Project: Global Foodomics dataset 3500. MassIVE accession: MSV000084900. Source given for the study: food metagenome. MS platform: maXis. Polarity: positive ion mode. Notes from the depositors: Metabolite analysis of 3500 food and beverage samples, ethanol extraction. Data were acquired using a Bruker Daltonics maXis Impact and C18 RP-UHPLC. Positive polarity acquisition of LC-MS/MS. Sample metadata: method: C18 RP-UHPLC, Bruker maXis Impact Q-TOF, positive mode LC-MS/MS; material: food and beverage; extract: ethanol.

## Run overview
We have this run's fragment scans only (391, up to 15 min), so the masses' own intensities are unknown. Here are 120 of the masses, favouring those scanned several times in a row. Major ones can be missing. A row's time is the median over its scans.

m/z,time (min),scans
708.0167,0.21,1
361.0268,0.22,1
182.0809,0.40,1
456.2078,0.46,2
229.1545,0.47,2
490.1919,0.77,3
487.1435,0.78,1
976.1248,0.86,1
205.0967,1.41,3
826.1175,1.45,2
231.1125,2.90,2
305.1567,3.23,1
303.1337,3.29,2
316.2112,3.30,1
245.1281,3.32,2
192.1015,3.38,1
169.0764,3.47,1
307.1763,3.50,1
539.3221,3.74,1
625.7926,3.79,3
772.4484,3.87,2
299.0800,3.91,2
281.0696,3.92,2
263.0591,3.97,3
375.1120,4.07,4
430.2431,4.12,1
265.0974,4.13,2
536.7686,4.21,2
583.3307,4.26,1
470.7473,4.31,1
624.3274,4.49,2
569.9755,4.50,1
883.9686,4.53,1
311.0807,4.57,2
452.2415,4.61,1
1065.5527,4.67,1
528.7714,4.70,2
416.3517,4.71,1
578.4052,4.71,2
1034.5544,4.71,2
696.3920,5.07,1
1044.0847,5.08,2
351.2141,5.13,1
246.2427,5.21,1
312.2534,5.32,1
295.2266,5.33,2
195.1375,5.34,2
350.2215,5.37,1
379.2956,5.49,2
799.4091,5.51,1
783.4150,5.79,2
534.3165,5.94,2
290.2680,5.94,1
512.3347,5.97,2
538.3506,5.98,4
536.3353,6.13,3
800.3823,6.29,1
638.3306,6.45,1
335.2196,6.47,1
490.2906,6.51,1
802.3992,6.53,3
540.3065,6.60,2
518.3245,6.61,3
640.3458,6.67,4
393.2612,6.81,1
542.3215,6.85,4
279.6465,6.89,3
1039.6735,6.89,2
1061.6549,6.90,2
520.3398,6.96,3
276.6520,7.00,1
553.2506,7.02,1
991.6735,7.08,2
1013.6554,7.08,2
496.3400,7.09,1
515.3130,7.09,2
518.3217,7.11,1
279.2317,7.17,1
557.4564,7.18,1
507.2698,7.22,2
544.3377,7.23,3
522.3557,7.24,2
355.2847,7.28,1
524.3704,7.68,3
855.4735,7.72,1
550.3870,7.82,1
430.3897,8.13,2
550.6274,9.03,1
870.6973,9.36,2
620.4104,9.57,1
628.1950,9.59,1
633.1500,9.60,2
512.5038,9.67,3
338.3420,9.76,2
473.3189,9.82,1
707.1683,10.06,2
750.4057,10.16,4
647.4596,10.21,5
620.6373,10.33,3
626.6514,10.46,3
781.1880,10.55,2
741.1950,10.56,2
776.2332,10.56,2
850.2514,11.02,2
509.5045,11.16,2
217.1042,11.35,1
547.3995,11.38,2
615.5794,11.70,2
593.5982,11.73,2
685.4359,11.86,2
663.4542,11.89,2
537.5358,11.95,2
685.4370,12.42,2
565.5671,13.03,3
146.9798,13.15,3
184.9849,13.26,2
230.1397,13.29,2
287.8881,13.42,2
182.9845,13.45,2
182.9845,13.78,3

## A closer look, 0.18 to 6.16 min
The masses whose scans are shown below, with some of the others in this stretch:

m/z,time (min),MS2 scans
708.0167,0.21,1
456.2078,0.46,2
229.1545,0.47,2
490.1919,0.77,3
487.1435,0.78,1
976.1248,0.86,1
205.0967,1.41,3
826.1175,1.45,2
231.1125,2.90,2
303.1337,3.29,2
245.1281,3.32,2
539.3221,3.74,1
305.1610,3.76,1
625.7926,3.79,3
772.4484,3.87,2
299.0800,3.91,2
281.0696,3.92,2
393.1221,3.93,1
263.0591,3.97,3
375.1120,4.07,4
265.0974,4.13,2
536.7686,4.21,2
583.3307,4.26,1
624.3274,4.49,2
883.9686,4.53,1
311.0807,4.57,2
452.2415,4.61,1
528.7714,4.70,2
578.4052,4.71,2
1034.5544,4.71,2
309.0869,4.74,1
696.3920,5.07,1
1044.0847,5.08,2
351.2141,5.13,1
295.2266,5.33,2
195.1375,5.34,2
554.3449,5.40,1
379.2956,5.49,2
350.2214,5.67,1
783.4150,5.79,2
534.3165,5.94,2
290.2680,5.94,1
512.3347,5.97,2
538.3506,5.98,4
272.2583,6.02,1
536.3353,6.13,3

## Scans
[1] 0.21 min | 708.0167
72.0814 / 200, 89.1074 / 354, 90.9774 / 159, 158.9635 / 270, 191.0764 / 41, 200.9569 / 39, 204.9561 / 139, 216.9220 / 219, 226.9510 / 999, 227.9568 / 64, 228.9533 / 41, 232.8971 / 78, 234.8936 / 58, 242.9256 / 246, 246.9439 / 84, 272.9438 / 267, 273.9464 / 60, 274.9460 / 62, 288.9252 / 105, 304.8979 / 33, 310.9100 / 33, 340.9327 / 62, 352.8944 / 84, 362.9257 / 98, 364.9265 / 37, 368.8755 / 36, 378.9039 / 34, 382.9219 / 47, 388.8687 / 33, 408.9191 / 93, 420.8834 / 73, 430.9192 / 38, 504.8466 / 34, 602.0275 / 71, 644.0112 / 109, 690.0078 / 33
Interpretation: Fragments with one fitting formula: 89.1074 C4H13N2+, 72.0814 C4H10N+. Formula: undetermined. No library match.

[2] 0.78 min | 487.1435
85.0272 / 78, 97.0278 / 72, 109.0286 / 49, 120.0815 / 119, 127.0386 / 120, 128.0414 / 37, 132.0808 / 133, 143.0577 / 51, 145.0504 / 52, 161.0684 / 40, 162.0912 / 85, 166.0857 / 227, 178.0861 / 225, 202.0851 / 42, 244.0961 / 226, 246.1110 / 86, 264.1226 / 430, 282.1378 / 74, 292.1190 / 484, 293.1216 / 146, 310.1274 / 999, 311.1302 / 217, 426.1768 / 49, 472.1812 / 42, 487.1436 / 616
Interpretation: Fragments with one fitting formula: 132.0808 C9H10N+, 120.0815 C8H10N+. Formula: undetermined. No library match.

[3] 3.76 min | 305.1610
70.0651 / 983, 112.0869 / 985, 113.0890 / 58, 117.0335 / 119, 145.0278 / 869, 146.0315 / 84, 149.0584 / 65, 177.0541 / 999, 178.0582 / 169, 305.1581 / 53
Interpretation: Likely formula C15H20N4O3 ([M+H]+, ion C15H21N4O3+). Estimated probability 0.80.
Chance of each structure for C15H20N4O3 [M+H]+: COc1cc(C=CC(=O)NC2CCCN2C(=N)N)ccc1O (in silico) (17%); COc1ccc(C=CC(=O)NC2CCCN2C(=N)N)cc1O (6%); other (77%)
Annotated peaks: 305.1581 = precursor; 177.0541 = C10H9O3+; 145.0278 = C9H5O2+; 117.0335 = C8H5O+; 112.0869 = C5H10N3+; 70.0651 = C4H8N+

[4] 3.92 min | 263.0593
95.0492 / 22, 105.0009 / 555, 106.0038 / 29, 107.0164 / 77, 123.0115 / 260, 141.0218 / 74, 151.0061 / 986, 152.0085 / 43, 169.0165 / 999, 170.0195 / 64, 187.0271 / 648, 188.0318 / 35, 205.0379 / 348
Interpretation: Reads as calcium adduct ion (CaC12H15O4+). Estimated probability 0.75.

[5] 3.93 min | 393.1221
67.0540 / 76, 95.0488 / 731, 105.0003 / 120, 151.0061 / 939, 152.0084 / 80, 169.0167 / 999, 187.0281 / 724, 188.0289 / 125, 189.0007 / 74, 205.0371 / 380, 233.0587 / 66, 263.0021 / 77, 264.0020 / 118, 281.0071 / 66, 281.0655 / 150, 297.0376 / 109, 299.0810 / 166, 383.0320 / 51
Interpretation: Candidate ion formulas, none certain: C17H21N4O5S+ 0.61. The first would be C17H20N4O5S as [M+H]+. Under C17H21N4O5S+: assigned ions: 299.0810 C11H15N4O4S+, 281.0655 C14H9N4O3+, 151.0061 C4H7O4S+, 105.0003 C3H5O2S+, 95.0488 C6H7O+, 67.0540 C5H7+. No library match.

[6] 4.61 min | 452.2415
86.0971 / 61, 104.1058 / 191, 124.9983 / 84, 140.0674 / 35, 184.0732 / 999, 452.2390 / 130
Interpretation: Tentatively the lipid LPC 12:2;O (C20H38NO8P, [M+H]+). Estimated probability 0.80.
Annotated peaks: 452.2390 = precursor; 184.0732 = C5H15NO4P+; 86.0971 = C5H12N+

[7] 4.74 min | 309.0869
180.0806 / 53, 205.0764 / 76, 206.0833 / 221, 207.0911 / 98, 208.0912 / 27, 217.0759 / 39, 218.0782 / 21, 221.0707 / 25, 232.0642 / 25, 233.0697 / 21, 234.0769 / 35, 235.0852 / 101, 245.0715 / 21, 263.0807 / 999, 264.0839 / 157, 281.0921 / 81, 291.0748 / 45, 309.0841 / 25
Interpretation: [M+H]+ of C17H12N2O4, probably Flazin, O=C(O)c1cc2c([nH]c3ccccc32)c(-c2ccc(CO)o2)n1. Estimated probability 0.81. Likely class: Harmala alkaloids.
Chance of each structure for C17H12N2O4 [M+H]+: Flazin, O=C(O)c1cc2c([nH]c3ccccc32)c(-c2ccc(CO)o2)n1 (81%); other (19%)
Annotated peaks: 309.0841 = precursor; 291.0748 = C17H11N2O3+ loss of H2O; 281.0921 = C16H13N2O3+ loss of CO; 263.0807 = C16H11N2O2+ loss of CH2O2; 235.0852 = C15H11N2O+ loss of C2H2O3; 207.0911 = C14H11N2+; 206.0833 = C14H10N2+•; 205.0764 = C14H9N2+; 180.0806 = C13H10N+

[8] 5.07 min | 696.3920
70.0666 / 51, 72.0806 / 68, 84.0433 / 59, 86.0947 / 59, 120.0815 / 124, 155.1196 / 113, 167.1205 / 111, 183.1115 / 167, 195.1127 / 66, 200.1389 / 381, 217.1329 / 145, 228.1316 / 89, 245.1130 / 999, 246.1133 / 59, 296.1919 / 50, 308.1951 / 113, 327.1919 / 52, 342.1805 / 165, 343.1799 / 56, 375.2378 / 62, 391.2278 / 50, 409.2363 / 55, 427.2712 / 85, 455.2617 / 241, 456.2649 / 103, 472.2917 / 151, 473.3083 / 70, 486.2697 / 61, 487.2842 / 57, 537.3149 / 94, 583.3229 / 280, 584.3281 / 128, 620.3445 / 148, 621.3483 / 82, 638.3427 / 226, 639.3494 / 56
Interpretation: Fragments with one fitting formula: 120.0815 C8H10N+, 72.0806 C4H10N+. Formula: undetermined. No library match.

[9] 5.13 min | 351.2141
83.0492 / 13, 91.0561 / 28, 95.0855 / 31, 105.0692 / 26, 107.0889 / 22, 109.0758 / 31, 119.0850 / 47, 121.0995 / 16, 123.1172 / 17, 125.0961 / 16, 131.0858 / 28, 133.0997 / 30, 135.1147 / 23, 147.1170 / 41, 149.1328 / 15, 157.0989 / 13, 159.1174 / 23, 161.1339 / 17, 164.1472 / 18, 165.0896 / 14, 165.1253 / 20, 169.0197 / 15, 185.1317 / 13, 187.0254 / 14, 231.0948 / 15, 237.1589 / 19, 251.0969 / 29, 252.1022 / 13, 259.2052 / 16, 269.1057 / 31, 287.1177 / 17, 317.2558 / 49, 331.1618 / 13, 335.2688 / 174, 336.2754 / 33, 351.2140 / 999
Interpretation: Fragments with one fitting formula: 159.1174 C12H15+, 149.1328 C11H17+, 147.1170 C11H15+, 131.0858 C10H11+, 125.0961 C8H13O+, 123.1172 C9H15+, 119.0850 C9H11+, 109.0758 C6H9N2+, 105.0692 C8H9+, 95.0855 C7H11+, 83.0492 C5H7O+. Formula: undetermined. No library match.

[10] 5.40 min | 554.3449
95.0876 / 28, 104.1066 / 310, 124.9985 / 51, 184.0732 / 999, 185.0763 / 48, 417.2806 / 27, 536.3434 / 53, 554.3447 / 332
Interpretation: Likely formula C26H52NO9P ([M+H]+, ion C26H53NO9P+). Estimated probability 0.96. Likely class: Glycerophospholipids.
Chance of each structure for C26H52NO9P [M+H]+: CC(=O)OC(COCCCCCCCCCCCCCCCC(=O)O)COP(=O)([O-])OCC[N+](C)(C)C (9%); other (91%)
Annotated peaks: 554.3447 = precursor; 184.0732 = C5H15NO4P+; 104.1066 = C5H14NO+

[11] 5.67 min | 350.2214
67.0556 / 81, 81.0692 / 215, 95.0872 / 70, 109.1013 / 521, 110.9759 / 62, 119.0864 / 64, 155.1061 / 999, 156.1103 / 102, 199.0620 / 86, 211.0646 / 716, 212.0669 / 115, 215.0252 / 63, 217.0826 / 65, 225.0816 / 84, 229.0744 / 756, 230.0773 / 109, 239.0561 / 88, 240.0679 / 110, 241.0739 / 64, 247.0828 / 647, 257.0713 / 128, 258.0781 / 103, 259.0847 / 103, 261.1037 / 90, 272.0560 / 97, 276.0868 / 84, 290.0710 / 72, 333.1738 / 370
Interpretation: Fragments with one fitting formula: 109.1013 C8H13+, 81.0692 C6H9+. Formula: undetermined. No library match.

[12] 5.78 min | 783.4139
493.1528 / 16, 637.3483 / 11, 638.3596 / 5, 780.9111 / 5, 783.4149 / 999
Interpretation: Likely formula C38H64O15 ([M+Na]+, ion C38H64NaO15+). This ion alone may not settle the call. Estimated probability 0.86.
Annotated peaks: 783.4149 = precursor; 638.3596 = C32H55NaO11+•

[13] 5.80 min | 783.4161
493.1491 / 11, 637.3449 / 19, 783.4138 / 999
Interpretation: Tentative composition C38H64NaO15+. This ion alone may not settle the call. Estimated probability 0.71.
Annotated peaks: 783.4138 = precursor; 637.3449 = C30H53O14+

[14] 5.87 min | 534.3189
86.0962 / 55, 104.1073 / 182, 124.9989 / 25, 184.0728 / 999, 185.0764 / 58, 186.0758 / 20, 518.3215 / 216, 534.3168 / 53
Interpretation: Tentatively the lipid PC 18:2 (C26H48NO8P, [M+H]+). Estimated probability 0.63.
Annotated peaks: 534.3168 = precursor; 184.0728 = C5H15NO4P+; 104.1073 = C5H14NO+; 86.0962 = C5H12N+

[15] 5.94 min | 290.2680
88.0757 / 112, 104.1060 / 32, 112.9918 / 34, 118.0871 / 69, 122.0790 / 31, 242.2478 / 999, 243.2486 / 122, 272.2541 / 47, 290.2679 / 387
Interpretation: Likely formula C16H35NO3 ([M+H]+, ion C16H36NO3+). Estimated probability 0.81. Likely class: Organonitrogen compounds.
Chance of each structure for C16H35NO3 [M+H]+: N,N-bis(2-hydroxyethyl)dodecan-1-amine oxide, CCCCCCCCCCCC[N+]([O-])(CCO)CCO (46%); other (54%)
Annotated peaks: 290.2679 = precursor; 242.2478 = C15H32NO+ loss of CH4O2; 118.0871 = C5H12NO2+; 88.0757 = C4H10NO+

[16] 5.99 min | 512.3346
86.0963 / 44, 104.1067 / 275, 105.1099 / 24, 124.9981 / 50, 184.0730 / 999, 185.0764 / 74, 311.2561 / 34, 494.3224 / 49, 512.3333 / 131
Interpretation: Tentatively the lipid LPC 16:0;O (C24H50NO8P, [M+H]+). Estimated probability 0.98.
Annotated peaks: 512.3333 = precursor; 494.3224 = C24H49NO7P+ loss of H2O; 184.0730 = C5H15NO4P+; 104.1067 = C5H14NO+; 86.0963 = C5H12N+

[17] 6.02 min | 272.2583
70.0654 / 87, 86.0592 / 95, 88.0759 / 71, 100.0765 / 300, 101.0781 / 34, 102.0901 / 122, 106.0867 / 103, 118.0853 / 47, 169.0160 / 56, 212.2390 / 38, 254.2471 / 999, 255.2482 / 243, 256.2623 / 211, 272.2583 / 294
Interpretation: Likely formula C16H33NO2 ([M+H]+, ion C16H34NO2+). Estimated probability 0.78.
Chance of each structure for C16H33NO2 [M+H]+: CCCCCCCCCCCCN1CCOC(O)C1 (in silico) (11%); other (89%)
Annotated peaks: 272.2583 = precursor; 254.2471 = C16H32NO+ loss of H2O; 118.0853 = C5H12NO2+; 106.0867 = C4H12NO2+; 100.0765 = C5H10NO+; 88.0759 = C4H10NO+; 86.0592 = C4H8NO+; 70.0654 = C4H8N+

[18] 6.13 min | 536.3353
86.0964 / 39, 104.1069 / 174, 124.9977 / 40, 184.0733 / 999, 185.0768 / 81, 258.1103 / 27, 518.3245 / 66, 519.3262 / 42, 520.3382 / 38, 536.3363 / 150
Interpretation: Tentatively the lipid LPC 18:2;O (C26H50NO8P, [M+H]+). Estimated probability 0.93.
Annotated peaks: 536.3363 = precursor; 518.3245 = C26H49NO7P+ loss of H2O; 184.0733 = C5H15NO4P+; 104.1069 = C5H14NO+

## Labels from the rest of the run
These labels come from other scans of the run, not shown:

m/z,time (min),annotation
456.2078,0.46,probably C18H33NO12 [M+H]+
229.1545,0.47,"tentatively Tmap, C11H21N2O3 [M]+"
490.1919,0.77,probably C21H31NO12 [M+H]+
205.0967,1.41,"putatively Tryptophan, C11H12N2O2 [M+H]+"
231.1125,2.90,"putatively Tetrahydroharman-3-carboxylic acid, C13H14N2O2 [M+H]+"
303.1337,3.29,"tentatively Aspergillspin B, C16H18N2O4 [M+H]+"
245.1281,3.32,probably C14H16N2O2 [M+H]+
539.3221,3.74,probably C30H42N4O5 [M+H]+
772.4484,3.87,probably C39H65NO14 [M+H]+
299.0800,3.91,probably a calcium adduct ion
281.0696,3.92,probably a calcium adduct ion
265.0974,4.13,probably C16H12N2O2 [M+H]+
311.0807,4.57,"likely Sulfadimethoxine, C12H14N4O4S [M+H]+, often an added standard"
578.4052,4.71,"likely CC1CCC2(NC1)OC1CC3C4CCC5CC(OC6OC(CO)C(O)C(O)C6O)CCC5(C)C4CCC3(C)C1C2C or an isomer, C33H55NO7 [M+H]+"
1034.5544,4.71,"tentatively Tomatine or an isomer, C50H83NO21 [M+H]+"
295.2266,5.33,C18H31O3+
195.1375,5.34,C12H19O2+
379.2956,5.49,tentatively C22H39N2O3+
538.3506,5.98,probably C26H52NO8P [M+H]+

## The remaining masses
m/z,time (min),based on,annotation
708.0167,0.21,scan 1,unknown
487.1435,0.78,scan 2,unknown
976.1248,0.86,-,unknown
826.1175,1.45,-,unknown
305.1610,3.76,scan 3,probably C15H20N4O3 [M+H]+
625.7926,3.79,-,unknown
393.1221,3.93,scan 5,unknown
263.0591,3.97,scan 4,probably a calcium adduct ion
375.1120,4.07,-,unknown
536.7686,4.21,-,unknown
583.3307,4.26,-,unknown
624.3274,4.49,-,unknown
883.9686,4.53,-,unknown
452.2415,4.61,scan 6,"tentatively LPC 12:2;O, C20H38NO8P [M+H]+"
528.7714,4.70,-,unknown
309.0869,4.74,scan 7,"likely Flazin, C17H12N2O4 [M+H]+"
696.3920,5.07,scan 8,unknown
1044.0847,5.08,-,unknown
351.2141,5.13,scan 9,unknown
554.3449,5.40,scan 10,probably C26H52NO9P [M+H]+
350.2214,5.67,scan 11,unknown
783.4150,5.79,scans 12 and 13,probably C38H64O15 [M+Na]+
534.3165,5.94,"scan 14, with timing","tentatively PC 18:2, C26H48NO8P [M+H]+, though it may just be [M+Na]+ of the molecule that gives 512.3347 (tentatively LPC 16:0;O)"
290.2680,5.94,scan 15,probably C16H35NO3 [M+H]+
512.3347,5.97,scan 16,"tentatively LPC 16:0;O, C24H50NO8P [M+H]+"
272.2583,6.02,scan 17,probably C16H33NO2 [M+H]+
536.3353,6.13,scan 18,"tentatively LPC 18:2;O, C26H50NO8P [M+H]+"